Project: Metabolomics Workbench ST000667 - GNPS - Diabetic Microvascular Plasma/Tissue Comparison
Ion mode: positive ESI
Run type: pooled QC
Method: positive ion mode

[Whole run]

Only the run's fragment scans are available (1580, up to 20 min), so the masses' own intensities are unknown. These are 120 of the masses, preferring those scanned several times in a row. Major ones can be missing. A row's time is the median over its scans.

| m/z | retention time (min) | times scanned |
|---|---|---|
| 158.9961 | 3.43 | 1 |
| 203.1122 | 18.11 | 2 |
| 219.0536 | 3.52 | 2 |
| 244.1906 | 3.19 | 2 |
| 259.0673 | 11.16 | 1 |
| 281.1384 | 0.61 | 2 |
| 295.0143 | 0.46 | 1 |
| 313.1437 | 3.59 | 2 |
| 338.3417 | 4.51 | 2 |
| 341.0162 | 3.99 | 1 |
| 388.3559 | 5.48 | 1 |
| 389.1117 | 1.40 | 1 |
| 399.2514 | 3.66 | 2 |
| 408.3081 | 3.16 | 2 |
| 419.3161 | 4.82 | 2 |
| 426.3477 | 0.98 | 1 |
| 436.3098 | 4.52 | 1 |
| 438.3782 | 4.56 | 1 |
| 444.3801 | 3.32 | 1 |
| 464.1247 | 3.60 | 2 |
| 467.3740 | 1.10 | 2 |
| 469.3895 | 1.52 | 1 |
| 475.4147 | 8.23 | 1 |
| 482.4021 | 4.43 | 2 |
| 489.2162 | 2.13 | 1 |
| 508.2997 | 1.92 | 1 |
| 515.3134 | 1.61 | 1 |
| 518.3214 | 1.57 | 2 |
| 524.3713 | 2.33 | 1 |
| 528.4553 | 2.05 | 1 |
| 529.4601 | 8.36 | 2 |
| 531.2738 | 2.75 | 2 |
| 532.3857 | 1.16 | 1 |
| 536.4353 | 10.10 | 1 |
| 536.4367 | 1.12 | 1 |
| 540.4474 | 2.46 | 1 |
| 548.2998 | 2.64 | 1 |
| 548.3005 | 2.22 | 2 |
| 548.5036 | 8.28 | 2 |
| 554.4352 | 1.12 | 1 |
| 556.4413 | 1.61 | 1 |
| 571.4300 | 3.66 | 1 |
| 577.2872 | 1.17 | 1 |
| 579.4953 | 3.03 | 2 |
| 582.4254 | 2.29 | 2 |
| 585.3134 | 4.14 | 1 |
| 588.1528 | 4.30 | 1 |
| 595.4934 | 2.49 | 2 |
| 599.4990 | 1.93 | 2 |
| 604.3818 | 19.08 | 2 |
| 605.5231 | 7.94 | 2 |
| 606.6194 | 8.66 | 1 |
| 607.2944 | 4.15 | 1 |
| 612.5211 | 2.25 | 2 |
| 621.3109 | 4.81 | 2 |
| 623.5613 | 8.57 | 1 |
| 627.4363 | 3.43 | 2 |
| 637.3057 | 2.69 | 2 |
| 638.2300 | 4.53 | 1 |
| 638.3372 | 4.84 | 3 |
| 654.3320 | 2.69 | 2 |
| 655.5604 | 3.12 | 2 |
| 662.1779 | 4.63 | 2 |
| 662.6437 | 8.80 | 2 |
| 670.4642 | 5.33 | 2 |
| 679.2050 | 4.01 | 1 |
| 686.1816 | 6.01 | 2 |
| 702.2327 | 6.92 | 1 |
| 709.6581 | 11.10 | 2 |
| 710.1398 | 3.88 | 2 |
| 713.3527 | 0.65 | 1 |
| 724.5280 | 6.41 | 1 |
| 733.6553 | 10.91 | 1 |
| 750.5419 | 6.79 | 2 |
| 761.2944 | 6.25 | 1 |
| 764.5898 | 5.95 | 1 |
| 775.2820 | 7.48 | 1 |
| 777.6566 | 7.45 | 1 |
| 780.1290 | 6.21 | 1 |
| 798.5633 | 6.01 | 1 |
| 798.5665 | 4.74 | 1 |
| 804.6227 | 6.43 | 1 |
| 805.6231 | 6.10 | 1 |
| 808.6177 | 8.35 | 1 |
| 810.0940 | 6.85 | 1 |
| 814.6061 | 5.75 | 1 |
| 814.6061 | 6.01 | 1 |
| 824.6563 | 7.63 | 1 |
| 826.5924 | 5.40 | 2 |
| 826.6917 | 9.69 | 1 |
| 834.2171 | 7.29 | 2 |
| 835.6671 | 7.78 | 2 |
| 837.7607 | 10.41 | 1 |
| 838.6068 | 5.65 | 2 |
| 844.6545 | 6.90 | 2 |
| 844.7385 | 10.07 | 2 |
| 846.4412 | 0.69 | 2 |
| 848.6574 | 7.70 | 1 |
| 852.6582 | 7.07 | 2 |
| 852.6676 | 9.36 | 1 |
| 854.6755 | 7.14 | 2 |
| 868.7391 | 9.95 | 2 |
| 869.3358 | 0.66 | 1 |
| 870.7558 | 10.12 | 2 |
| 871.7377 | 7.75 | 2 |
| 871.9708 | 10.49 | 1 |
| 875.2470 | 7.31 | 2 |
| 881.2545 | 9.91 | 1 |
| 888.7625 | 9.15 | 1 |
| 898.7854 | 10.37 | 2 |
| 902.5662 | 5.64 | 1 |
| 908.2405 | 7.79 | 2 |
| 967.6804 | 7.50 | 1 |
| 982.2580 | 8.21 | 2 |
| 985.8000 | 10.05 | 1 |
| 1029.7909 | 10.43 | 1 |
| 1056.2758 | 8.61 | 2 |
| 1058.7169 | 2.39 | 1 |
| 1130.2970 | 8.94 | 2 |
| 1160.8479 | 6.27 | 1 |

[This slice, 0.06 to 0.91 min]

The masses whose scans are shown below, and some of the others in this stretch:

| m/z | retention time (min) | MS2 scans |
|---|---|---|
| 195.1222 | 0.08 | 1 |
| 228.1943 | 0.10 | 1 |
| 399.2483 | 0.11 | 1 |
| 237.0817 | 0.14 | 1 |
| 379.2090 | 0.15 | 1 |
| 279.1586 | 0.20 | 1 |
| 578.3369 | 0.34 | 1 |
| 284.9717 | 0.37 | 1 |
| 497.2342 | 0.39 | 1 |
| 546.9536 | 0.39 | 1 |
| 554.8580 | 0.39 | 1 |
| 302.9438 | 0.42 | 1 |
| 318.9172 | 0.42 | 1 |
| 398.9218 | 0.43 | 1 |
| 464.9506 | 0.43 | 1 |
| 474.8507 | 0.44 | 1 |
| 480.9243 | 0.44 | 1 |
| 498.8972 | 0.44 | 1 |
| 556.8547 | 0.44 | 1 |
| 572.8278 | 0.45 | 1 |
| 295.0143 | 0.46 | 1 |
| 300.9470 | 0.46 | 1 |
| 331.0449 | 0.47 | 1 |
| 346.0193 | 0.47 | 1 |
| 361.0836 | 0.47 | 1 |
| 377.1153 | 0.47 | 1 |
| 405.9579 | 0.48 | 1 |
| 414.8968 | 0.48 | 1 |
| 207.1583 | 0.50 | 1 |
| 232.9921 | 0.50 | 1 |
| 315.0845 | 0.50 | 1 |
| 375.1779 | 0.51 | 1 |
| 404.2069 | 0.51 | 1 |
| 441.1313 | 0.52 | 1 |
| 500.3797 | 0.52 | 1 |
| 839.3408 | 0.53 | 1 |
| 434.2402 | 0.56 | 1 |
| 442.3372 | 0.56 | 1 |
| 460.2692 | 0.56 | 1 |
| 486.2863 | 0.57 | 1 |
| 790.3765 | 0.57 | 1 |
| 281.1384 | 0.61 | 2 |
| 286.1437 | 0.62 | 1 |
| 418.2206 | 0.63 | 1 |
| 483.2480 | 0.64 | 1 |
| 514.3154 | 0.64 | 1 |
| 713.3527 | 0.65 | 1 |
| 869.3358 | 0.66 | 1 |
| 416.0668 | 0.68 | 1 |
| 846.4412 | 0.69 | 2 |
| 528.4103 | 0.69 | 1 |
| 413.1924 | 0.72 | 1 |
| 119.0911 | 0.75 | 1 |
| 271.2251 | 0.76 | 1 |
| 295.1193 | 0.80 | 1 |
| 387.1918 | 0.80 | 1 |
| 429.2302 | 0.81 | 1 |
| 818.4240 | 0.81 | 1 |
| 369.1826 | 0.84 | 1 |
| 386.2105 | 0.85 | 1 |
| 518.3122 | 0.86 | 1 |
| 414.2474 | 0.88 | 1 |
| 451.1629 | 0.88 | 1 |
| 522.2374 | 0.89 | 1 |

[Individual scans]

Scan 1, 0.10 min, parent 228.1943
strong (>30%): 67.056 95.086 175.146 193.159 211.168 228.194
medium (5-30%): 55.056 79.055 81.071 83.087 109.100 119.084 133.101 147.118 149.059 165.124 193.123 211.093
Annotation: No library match. Formula: undetermined. Precursor loses NH3 to 211.168, H2O + NH3 to 193.159. Small ions: 95.086 C7H11+.

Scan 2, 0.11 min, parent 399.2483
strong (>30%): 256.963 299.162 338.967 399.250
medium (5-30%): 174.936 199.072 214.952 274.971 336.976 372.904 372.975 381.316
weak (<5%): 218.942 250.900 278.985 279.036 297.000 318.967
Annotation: Ion formula probably C18H40O7P+. A better scan would help confirm this.

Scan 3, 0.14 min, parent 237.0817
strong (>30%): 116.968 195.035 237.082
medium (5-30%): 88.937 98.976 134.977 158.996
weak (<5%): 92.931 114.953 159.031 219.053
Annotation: Reads as inorganic or metal-containing ion. (p = 0.93)

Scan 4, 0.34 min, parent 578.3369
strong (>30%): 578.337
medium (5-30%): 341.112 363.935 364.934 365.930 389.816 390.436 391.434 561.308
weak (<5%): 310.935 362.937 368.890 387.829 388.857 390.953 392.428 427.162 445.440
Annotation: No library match. Formula: undetermined.

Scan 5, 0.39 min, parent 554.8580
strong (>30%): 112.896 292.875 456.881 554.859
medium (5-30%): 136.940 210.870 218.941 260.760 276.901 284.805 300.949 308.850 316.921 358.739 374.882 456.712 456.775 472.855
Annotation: Reads as inorganic or metal-containing ion. (p = 0.80)

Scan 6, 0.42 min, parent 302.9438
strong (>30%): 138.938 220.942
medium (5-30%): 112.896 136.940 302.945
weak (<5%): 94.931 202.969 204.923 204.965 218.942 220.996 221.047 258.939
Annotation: Reads as inorganic or metal-containing ion. (p = 0.80)

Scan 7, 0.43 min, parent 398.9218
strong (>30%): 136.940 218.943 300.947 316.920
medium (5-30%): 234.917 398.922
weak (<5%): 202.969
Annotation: Reads as inorganic or metal-containing ion. (p = 0.80)

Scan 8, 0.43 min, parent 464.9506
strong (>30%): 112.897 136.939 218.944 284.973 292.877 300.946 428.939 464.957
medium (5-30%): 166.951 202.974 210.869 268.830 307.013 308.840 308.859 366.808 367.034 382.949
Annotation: Reads as inorganic or metal-containing ion. (p = 0.80)

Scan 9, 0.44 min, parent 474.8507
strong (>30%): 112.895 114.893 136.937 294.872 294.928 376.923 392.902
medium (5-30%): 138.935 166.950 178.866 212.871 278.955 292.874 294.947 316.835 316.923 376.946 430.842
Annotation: Reads as inorganic or metal-containing ion. (p = 0.80)

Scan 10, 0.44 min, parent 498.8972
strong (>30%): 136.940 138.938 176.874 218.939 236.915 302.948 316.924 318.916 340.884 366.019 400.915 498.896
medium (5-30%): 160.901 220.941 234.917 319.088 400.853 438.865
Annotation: Reads as salt cluster ion. (p = 0.80)

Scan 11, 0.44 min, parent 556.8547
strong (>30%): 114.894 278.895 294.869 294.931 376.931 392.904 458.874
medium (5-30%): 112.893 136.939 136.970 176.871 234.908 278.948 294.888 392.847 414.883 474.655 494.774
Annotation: Reads as inorganic or metal-containing ion. (p = 0.80)

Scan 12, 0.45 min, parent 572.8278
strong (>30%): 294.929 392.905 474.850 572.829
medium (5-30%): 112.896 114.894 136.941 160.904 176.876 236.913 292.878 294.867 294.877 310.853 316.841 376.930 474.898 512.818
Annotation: Reads as inorganic or metal-containing ion. A better scan would help confirm this. (p = 0.55)

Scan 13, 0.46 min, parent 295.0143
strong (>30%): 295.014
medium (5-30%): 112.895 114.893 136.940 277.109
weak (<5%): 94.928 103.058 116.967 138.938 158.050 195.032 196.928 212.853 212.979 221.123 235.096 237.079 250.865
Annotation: Reads as inorganic or metal-containing ion. (p = 0.80)

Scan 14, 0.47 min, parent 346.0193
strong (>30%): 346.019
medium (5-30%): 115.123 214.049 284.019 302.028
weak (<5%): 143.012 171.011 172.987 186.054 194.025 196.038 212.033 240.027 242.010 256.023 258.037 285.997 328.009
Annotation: Reads as metal adduct ion. (p = 0.65)

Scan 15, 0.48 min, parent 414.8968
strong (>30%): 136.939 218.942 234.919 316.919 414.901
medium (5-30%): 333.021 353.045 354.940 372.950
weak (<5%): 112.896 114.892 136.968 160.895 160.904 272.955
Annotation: Reads as inorganic or metal-containing ion. (p = 0.80)

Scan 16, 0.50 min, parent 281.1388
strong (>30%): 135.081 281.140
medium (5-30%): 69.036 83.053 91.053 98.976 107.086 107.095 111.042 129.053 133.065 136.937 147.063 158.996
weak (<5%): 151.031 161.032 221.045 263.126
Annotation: Ion formula C15H21O5+; adduct and structure open. A better scan would help confirm this. (p = 0.97).
Annotated peaks: 107.086 C8H11+; 133.065 C9H9O+; 135.081 C9H11O+; 281.140 C15H21O5+ precursor

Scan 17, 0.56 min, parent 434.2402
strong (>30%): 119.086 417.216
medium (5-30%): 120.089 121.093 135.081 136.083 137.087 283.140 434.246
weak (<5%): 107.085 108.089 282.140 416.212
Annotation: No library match. Formula: undetermined. Small ions: 119.086 C9H11+.

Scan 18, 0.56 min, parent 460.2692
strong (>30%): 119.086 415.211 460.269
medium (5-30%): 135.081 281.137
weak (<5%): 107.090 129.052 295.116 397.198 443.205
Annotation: Ion formula probably C26H38NO6+. (p = 0.59).
Annotated peaks: 119.086 C9H11+; 135.081 C9H11O+; 281.137 C15H21O5+; 415.211 C24H31O6+ (loss of C2H7N); 460.269 C26H38NO6+ precursor

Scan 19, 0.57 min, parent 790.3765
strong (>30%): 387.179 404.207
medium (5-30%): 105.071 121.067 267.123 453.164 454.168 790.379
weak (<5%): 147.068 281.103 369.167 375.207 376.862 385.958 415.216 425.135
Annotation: Ion formula probably C44H56NO12+. This ion alone may not settle the call. (p = 0.57).
Annotated peaks: 105.071 C8H9+; 267.123 C14H19O5+; 387.179 C22H27O6+; 404.207 C22H30NO6+; 454.168 C28H24NO5+; 790.379 C44H56NO12+ precursor

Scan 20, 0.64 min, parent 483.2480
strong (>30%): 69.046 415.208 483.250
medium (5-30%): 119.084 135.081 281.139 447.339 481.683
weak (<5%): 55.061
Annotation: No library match. Formula: undetermined. Small ions: 135.081 C9H11O+, 69.046 C3H5N2+.

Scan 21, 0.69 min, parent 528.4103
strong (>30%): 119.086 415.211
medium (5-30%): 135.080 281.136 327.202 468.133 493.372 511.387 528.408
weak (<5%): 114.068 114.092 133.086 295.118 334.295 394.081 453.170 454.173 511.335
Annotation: Ion formula probably C26H58NO9+. The call may need more than this one scan.

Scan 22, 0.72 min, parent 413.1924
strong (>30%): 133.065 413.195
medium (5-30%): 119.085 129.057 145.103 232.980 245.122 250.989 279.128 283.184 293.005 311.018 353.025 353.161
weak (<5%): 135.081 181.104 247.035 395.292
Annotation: Ion formula probably C22H30NaO6+.

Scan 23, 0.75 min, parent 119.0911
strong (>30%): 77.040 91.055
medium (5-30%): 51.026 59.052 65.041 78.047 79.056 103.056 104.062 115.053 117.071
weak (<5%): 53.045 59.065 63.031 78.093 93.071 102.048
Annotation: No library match. Formula: undetermined.

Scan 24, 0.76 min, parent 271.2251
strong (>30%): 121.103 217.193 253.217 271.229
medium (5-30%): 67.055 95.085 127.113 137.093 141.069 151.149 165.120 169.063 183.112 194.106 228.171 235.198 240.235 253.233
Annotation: Ion formula probably C16H31O3+. A better scan would help confirm this.

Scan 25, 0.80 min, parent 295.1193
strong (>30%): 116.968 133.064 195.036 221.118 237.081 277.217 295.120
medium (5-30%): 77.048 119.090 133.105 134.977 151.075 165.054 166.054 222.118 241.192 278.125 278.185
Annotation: Ion formula probably C15H19O6+. The call may need more than this one scan. Some main peaks are unassigned, so the spectrum may be mixed.

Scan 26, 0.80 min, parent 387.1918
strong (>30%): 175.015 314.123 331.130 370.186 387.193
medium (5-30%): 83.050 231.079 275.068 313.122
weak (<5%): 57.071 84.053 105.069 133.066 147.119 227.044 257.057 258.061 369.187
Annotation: Ion formula probably C21H27N2O5+. This ion alone may not settle the call.

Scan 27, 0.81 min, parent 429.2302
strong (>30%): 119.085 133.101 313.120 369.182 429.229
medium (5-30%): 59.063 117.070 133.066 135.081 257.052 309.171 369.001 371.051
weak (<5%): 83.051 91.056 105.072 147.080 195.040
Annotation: Ion formula probably C25H33O6+. A better scan would help confirm this. (p = 0.64).
Annotated peaks: 117.070 C9H9+; 119.085 C9H11+; 133.066 C9H9O+; 133.101 C10H13+; 135.081 C9H11O+; 147.080 C10H11O+; 309.171 C17H25O5+; 429.229 C25H33O6+ precursor

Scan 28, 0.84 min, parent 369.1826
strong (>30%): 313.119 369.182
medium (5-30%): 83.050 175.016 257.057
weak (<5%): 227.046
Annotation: Ion formula probably C21H25N2O4+. (p = 0.73).
Annotated peaks: 83.050 C5H7O+; 227.046 C12H7N2O3+; 257.057 C13H9N2O4+; 313.119 C17H17N2O4+ (loss of C4H8); 369.182 C21H25N2O4+ precursor

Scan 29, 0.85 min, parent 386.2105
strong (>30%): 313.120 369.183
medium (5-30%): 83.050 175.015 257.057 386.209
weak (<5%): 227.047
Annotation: Ion formula probably C19H33NO5P+. (p = 0.57).
Annotated peaks: 175.015 C6H8O4P+; 257.057 C11H14O5P+; 313.120 C15H22O5P+ (loss of C4H11N); 369.183 C19H30O5P+ (loss of NH3); 386.209 C19H33NO5P+ precursor

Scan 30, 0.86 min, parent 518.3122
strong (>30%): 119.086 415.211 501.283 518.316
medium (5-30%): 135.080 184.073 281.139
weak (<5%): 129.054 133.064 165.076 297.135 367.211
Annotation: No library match. Ranked ion formulas (unconfirmed): C29H44NO7+ 0.66. If right, neutral C29H40O7, [M+NH4]+. If C29H44NO7+: fragment formulas: 501.283 C29H41O7+, 415.211 C24H31O6+, 297.135 C15H21O6+, 281.139 C15H21O5+, 135.080 C9H11O+, 119.086 C9H11+.

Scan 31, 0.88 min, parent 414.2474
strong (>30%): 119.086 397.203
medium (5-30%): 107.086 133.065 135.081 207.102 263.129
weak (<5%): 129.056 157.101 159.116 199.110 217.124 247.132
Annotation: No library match. Formula: undetermined. Small ions: 119.086 C9H11+, 107.086 C8H11+.

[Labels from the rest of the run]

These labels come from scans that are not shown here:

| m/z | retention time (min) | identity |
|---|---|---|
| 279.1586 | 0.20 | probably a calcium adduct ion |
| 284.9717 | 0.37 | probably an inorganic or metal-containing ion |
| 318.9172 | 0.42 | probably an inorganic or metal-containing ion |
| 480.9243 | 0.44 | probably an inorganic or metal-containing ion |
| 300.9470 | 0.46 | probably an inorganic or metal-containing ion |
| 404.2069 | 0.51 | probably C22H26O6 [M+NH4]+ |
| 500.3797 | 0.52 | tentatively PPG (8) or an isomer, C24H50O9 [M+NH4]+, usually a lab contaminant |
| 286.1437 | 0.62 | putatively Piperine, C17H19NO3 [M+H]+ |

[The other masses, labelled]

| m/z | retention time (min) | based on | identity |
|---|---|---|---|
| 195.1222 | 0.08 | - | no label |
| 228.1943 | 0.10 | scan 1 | no label |
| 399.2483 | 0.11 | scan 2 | tentatively C18H40O7P+ |
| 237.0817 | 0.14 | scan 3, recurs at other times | probably an inorganic or metal-containing ion (perhaps background, or a peak's tail) |
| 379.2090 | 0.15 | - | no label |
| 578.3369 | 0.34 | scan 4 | no label |
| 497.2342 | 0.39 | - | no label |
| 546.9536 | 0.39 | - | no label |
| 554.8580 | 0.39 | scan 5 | probably an inorganic or metal-containing ion |
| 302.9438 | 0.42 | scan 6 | probably an inorganic or metal-containing ion |
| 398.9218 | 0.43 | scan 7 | probably an inorganic or metal-containing ion |
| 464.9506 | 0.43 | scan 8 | probably an inorganic or metal-containing ion |
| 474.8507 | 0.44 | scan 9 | probably an inorganic or metal-containing ion |
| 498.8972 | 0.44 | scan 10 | probably a salt cluster ion |
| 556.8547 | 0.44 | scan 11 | probably an inorganic or metal-containing ion |
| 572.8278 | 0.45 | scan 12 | probably an inorganic or metal-containing ion |
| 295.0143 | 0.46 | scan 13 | probably an inorganic or metal-containing ion |
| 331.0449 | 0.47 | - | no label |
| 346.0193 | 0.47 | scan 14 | probably a metal adduct ion |
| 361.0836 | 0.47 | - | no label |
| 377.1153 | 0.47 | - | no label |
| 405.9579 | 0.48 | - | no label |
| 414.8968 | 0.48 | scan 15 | probably an inorganic or metal-containing ion |
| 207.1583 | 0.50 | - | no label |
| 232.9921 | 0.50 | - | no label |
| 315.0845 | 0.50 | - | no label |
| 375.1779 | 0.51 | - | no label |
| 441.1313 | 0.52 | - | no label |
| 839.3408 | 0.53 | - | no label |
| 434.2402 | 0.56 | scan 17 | no label |
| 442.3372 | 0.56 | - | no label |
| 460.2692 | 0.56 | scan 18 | tentatively C26H38NO6+ |
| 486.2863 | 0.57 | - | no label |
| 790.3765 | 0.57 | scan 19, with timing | probably [2M+NH4]+ of the molecule that gives 404.2069 (C22H26O6) |
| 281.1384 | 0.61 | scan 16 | probably C15H21O5+ |
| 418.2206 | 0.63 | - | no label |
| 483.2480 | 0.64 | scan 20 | no label |
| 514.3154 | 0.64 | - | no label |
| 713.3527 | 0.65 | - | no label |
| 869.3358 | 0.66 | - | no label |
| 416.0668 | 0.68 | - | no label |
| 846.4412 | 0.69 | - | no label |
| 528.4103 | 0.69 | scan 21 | tentatively C26H58NO9+ |
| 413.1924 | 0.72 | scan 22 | tentatively C22H30NaO6+ |
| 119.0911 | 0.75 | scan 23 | no label |
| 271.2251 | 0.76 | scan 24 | tentatively C16H31O3+ |
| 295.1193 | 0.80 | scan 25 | tentatively C15H19O6+ (the spectrum may be mixed) |
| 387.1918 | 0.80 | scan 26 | tentatively C21H27N2O5+ |
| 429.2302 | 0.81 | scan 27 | tentatively C25H33O6+ |
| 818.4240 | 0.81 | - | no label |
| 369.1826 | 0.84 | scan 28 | tentatively C21H25N2O4+ |
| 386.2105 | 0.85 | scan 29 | tentatively C19H33NO5P+ |
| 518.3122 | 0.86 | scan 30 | no label |
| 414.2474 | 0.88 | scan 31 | no label |
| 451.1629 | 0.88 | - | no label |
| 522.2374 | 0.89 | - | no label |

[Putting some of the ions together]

- At 0.51 min, 2 masses probably come from one molecule, C22H26O6: 404.2069 [M+NH4]+ and 790.3765 [2M+NH4]+.